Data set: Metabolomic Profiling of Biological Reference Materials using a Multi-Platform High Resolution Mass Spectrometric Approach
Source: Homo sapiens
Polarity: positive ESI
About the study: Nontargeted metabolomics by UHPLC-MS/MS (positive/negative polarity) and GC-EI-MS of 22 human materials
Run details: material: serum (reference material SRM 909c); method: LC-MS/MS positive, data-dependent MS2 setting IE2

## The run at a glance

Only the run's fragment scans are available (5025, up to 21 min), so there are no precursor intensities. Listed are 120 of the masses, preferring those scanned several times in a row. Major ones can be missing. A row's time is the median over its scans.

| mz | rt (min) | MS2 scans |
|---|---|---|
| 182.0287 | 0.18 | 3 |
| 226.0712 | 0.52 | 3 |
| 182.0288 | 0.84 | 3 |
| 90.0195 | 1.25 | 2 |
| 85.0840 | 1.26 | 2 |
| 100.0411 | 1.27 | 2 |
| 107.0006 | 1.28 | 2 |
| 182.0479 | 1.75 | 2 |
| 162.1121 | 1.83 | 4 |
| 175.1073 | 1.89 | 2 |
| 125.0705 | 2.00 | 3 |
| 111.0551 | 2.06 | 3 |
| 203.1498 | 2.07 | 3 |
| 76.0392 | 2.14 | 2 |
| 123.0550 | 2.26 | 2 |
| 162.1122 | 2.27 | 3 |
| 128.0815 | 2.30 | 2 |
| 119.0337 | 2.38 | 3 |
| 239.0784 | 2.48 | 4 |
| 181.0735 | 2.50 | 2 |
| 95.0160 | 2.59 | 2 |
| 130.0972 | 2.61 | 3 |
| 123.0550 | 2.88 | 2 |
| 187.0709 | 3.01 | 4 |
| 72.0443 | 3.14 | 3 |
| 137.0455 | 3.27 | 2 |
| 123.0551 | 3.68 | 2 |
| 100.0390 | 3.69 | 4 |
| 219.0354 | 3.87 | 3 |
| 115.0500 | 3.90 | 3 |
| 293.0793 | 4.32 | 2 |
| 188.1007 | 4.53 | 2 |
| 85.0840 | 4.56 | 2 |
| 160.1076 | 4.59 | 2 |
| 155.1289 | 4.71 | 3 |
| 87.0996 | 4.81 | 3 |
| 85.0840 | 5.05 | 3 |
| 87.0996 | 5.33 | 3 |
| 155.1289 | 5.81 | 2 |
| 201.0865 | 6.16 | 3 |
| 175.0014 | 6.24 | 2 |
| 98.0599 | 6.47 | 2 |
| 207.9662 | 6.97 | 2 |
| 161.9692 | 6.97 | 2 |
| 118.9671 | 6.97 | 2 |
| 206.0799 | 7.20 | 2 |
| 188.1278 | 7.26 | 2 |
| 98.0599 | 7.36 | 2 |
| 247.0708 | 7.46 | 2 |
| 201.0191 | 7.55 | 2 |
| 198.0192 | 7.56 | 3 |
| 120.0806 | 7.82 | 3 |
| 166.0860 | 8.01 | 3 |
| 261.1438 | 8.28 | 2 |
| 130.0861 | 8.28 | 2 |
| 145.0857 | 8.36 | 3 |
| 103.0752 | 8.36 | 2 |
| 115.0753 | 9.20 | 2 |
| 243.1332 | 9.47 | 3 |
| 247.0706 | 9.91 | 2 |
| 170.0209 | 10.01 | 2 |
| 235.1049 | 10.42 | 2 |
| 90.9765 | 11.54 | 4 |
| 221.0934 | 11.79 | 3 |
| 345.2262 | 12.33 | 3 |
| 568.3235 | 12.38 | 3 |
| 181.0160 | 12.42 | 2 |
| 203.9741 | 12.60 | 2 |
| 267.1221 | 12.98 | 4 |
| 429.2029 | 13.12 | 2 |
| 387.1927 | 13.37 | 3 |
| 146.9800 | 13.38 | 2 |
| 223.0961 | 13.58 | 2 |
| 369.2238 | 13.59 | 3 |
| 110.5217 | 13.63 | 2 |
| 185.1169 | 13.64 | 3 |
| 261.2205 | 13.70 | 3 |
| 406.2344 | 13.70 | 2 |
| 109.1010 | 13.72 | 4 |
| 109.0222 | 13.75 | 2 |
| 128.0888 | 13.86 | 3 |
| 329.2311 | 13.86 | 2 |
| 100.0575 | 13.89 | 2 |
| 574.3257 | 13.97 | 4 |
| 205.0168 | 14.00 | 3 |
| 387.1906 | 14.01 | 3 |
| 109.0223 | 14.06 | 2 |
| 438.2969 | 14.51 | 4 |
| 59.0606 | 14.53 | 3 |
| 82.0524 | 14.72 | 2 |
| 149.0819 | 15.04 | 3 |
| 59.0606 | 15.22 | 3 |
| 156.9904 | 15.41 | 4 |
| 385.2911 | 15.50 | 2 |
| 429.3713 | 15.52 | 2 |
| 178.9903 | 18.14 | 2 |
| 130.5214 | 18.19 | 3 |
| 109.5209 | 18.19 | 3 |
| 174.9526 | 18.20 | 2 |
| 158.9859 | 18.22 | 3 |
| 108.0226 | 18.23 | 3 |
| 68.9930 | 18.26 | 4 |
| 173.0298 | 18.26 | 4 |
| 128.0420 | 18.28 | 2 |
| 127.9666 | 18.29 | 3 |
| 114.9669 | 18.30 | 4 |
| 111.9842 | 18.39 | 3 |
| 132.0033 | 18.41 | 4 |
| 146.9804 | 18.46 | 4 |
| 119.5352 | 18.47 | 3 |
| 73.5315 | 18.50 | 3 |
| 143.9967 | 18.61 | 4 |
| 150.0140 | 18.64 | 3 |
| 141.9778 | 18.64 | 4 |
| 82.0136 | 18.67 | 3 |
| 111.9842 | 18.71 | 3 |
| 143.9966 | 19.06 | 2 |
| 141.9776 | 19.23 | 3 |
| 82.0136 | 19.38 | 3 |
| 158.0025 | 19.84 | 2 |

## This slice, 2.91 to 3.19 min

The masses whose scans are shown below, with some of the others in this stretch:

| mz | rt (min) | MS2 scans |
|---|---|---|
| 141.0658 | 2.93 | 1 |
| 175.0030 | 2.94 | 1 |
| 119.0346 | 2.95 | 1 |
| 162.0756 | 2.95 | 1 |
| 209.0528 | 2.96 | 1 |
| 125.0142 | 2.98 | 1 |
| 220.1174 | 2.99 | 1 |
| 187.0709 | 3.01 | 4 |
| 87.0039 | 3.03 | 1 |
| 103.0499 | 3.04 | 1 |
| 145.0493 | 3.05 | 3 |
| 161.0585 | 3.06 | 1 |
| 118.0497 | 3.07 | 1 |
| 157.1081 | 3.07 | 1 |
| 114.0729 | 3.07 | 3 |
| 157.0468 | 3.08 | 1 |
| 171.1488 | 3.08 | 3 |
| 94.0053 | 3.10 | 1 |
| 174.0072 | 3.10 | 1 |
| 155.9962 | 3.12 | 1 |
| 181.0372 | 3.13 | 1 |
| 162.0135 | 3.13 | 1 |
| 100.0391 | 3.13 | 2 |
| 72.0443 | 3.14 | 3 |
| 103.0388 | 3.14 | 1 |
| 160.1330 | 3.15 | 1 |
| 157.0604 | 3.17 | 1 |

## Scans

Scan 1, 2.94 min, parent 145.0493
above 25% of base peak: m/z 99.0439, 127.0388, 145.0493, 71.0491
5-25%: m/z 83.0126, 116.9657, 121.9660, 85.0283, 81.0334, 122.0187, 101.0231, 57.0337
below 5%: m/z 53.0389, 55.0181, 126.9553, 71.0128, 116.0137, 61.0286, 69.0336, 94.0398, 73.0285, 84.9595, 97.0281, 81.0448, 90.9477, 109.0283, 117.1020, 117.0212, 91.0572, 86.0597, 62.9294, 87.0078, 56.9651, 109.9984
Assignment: The ion is C6H9O4+. Estimated probability 1.00.
Fragment ions: 145.0493 C6H9O4+ (precursor); 127.0388 C6H7O3+; 101.0231 C4H5O3+; 99.0439 C5H7O2+; 85.0283 C4H5O2+; 83.0126 C4H3O2+; 81.0334 C5H5O+; 71.0491 C4H7O+; 57.0337 C3H5O+; 53.0389 C4H5+

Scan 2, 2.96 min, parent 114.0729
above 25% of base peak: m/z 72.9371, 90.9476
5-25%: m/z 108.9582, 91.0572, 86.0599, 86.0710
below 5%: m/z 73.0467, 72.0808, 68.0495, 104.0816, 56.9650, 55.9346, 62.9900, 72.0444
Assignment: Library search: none. Formula: undetermined.

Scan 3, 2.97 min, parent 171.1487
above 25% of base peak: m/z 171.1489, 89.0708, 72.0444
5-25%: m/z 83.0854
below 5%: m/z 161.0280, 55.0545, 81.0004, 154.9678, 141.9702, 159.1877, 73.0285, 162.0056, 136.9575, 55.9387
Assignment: C9H19N2O+; most likely C9H18N2O as [M+H]+. No structure assigned. Estimated probability 0.89.
Fragment ions: 171.1489 C9H19N2O+ (precursor); 89.0708 C3H9N2O+; 83.0854 C6H11+; 72.0444 C3H6NO+
Candidates for C9H18N2O [M+H]+, with the chance of each: 3-Cyclohexyl-1,1-dimethylurea, CN(C)C(=O)NC1CCCCC1 28%; not listed 72%

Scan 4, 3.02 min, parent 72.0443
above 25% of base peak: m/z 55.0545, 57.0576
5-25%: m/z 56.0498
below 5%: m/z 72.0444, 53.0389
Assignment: Ion formula probably C3H6NO+. Some main peaks are unassigned, so the spectrum may be mixed.

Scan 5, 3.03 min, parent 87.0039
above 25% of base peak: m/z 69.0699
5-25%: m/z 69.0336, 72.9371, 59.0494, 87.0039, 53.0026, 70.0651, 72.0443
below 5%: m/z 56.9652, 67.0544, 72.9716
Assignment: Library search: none. Formula: undetermined.

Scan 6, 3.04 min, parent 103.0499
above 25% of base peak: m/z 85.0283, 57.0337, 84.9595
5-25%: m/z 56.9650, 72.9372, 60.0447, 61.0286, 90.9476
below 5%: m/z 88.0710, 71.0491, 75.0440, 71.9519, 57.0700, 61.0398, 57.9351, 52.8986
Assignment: C3H7N2O2+; most likely C3H6N2O2 as [M+H]+. No structure assigned.

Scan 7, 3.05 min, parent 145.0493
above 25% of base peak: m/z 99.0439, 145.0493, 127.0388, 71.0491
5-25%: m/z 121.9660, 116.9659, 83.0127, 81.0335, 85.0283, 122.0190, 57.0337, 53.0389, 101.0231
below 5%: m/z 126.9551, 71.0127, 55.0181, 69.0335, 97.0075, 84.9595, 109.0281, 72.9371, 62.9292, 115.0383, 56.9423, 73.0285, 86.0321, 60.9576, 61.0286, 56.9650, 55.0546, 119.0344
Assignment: The ion is C6H9O4+. Estimated probability 1.00.
Fragment ions: 145.0493 C6H9O4+ (precursor); 127.0388 C6H7O3+; 101.0231 C4H5O3+; 99.0439 C5H7O2+; 85.0283 C4H5O2+; 83.0127 C4H3O2+; 81.0335 C5H5O+; 71.0491 C4H7O+; 57.0337 C3H5O+; 53.0389 C4H5+

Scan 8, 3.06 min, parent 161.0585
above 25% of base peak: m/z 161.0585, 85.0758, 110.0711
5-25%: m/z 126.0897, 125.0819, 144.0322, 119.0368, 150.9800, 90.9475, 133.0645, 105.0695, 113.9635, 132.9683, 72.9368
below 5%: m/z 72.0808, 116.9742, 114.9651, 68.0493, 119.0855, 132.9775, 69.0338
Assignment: C5H10ClN4+; most likely C5H9ClN4 as [M+H]+. No structure assigned. Estimated probability 0.90.
Fragment ions: 161.0585 C5H10ClN4+ (precursor); 144.0322 C5H7ClN3+; 125.0819 C5H9N4+; 119.0368 C4H8ClN2+; 110.0711 C5H8N3+; 85.0758 C4H9N2+; 72.0808 C4H10N+; 68.0493 C4H6N+

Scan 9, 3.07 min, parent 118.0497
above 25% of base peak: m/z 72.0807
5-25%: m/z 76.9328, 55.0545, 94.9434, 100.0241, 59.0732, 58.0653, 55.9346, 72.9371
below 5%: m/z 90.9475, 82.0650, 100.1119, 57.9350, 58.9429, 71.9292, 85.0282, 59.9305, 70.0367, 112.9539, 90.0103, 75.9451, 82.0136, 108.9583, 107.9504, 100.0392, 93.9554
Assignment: Ion formula probably C4H8NO3+. Some main peaks are unassigned, so the spectrum may be mixed.

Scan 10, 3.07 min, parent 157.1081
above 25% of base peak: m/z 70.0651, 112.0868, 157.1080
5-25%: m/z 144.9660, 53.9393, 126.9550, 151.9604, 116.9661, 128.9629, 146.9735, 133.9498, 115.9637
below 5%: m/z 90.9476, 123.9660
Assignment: The ion is C6H13N4O+. Estimated probability 0.94. Likely class: Carboxylic acids and derivatives.
Fragment ions: 157.1080 C6H13N4O+ (precursor); 112.0868 C5H10N3+; 70.0651 C4H8N+

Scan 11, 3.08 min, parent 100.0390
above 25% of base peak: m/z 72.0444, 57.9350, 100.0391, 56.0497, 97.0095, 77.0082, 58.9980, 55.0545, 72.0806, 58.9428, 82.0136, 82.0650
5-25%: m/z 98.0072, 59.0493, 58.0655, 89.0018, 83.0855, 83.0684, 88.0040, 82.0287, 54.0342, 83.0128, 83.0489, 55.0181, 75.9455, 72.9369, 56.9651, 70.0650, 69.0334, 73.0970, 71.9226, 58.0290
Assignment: Ion formula probably C4H6NO2+.

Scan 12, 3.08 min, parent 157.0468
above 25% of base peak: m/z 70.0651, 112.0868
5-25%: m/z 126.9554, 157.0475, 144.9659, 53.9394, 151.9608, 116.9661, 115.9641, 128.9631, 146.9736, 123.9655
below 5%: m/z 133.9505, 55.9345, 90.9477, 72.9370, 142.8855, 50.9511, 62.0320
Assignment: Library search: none. Formula: undetermined.

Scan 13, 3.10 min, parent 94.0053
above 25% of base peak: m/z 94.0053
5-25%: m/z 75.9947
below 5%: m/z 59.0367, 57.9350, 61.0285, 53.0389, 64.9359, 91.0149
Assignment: C2H5ClNO+; most likely C2H4ClNO as [M+H]+. No structure assigned. Estimated probability 0.93.
Fragment ions: 94.0053 C2H5ClNO+ (precursor); 75.9947 C2H3ClN+
Candidates for C2H4ClNO [M+H]+, with the chance of each: Chloroacetamide, NC(=O)CCl 41%; N-chloroacetamide, CC(=O)NCl 20%; 2-amino-2-chloroacetaldehyde, NC(Cl)C=O 4%; not listed 35%

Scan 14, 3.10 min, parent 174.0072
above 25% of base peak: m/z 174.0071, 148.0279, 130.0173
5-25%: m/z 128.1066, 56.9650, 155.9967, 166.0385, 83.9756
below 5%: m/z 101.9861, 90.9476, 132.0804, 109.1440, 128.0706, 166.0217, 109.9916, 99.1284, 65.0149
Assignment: Likely calcium adduct ion: CaC4H8NO4+. Estimated probability 0.55.

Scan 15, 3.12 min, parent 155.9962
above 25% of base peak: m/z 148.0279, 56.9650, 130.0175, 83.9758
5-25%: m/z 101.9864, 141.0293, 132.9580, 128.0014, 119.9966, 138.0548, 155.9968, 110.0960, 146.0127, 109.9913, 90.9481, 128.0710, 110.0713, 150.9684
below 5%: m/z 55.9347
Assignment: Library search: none. Formula: undetermined.

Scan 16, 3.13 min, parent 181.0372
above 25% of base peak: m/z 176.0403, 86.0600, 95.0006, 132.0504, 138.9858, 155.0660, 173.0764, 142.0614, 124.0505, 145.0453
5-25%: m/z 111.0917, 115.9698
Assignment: Ion formula probably C6H10KN2O2+. Another ion of the same compound would help confirm this.

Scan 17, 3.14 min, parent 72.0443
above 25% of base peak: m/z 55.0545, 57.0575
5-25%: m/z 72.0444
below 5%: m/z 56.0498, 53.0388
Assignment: Ion formula probably C3H6NO+. May be an in-source fragment. Some main peaks are unassigned, so the spectrum may be mixed.

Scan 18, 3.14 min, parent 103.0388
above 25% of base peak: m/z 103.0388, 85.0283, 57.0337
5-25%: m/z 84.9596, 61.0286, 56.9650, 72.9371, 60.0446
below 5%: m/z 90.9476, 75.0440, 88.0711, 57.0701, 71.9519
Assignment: C4H7O3+; most likely C4H6O3 as [M+H]+. No structure assigned. Estimated probability 0.99.
Fragment ions: 103.0388 C4H7O3+ (precursor); 85.0283 C4H5O2+; 61.0286 C2H5O2+; 57.0337 C3H5O+
Candidates for C4H6O3 [M+H]+, with the chance of each: Acetoacetic acid, CC(=O)CC(=O)O 9%; O=C1CC(O)CO1 6%; 3,4-dihydroxybut-3-en-2-one, CC(=O)C(O)=CO 5%; not listed 80%

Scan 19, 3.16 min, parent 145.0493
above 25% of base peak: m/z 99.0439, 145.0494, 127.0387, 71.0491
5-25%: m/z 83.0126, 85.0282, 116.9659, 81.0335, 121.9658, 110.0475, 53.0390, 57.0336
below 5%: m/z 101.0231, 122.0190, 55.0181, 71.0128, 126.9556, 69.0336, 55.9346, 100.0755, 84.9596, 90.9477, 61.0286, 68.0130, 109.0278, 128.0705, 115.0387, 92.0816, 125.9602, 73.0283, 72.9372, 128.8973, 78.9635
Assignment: The ion is C6H9O4+. Estimated probability 1.00.
Fragment ions: 145.0494 C6H9O4+ (precursor); 127.0387 C6H7O3+; 101.0231 C4H5O3+; 99.0439 C5H7O2+; 85.0282 C4H5O2+; 83.0126 C4H3O2+; 81.0335 C5H5O+; 71.0491 C4H7O+; 57.0336 C3H5O+; 53.0390 C4H5+

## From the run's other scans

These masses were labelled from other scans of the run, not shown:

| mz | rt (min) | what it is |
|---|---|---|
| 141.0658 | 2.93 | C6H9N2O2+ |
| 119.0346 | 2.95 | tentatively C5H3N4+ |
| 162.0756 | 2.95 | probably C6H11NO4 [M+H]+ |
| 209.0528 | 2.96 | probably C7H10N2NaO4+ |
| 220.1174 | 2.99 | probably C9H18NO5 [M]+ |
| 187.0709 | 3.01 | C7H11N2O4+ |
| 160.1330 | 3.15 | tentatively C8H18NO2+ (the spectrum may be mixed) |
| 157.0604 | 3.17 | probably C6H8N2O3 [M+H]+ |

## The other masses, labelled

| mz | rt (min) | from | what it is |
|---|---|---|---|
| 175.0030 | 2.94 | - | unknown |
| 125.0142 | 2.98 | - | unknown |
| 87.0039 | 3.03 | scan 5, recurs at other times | unknown (perhaps background, or a peak's tail) |
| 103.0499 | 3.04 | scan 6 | probably C3H6N2O2 [M+H]+ |
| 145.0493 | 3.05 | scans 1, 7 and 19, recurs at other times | C6H9O4+ (perhaps background, or a peak's tail) |
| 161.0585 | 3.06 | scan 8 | probably C5H9ClN4 [M+H]+ |
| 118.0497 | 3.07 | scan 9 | tentatively C4H8NO3+ (the spectrum may be mixed) |
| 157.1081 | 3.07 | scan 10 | C6H13N4O+ |
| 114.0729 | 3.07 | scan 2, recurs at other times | unknown (perhaps background, or a peak's tail) |
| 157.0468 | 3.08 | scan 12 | unknown |
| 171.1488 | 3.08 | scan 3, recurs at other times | probably C9H18N2O [M+H]+ (perhaps background, or a peak's tail) |
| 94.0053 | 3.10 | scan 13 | probably C2H4ClNO [M+H]+ |
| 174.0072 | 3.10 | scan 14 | probably a calcium adduct ion |
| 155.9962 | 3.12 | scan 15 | unknown |
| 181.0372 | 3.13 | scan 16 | tentatively C6H10KN2O2+ |
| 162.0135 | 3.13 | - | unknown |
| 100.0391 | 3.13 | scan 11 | tentatively C4H6NO2+ |
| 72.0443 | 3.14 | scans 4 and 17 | tentatively C3H6NO+ (the spectrum may be mixed) |
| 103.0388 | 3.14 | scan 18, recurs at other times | probably C4H6O3 [M+H]+ (perhaps background, or a peak's tail) |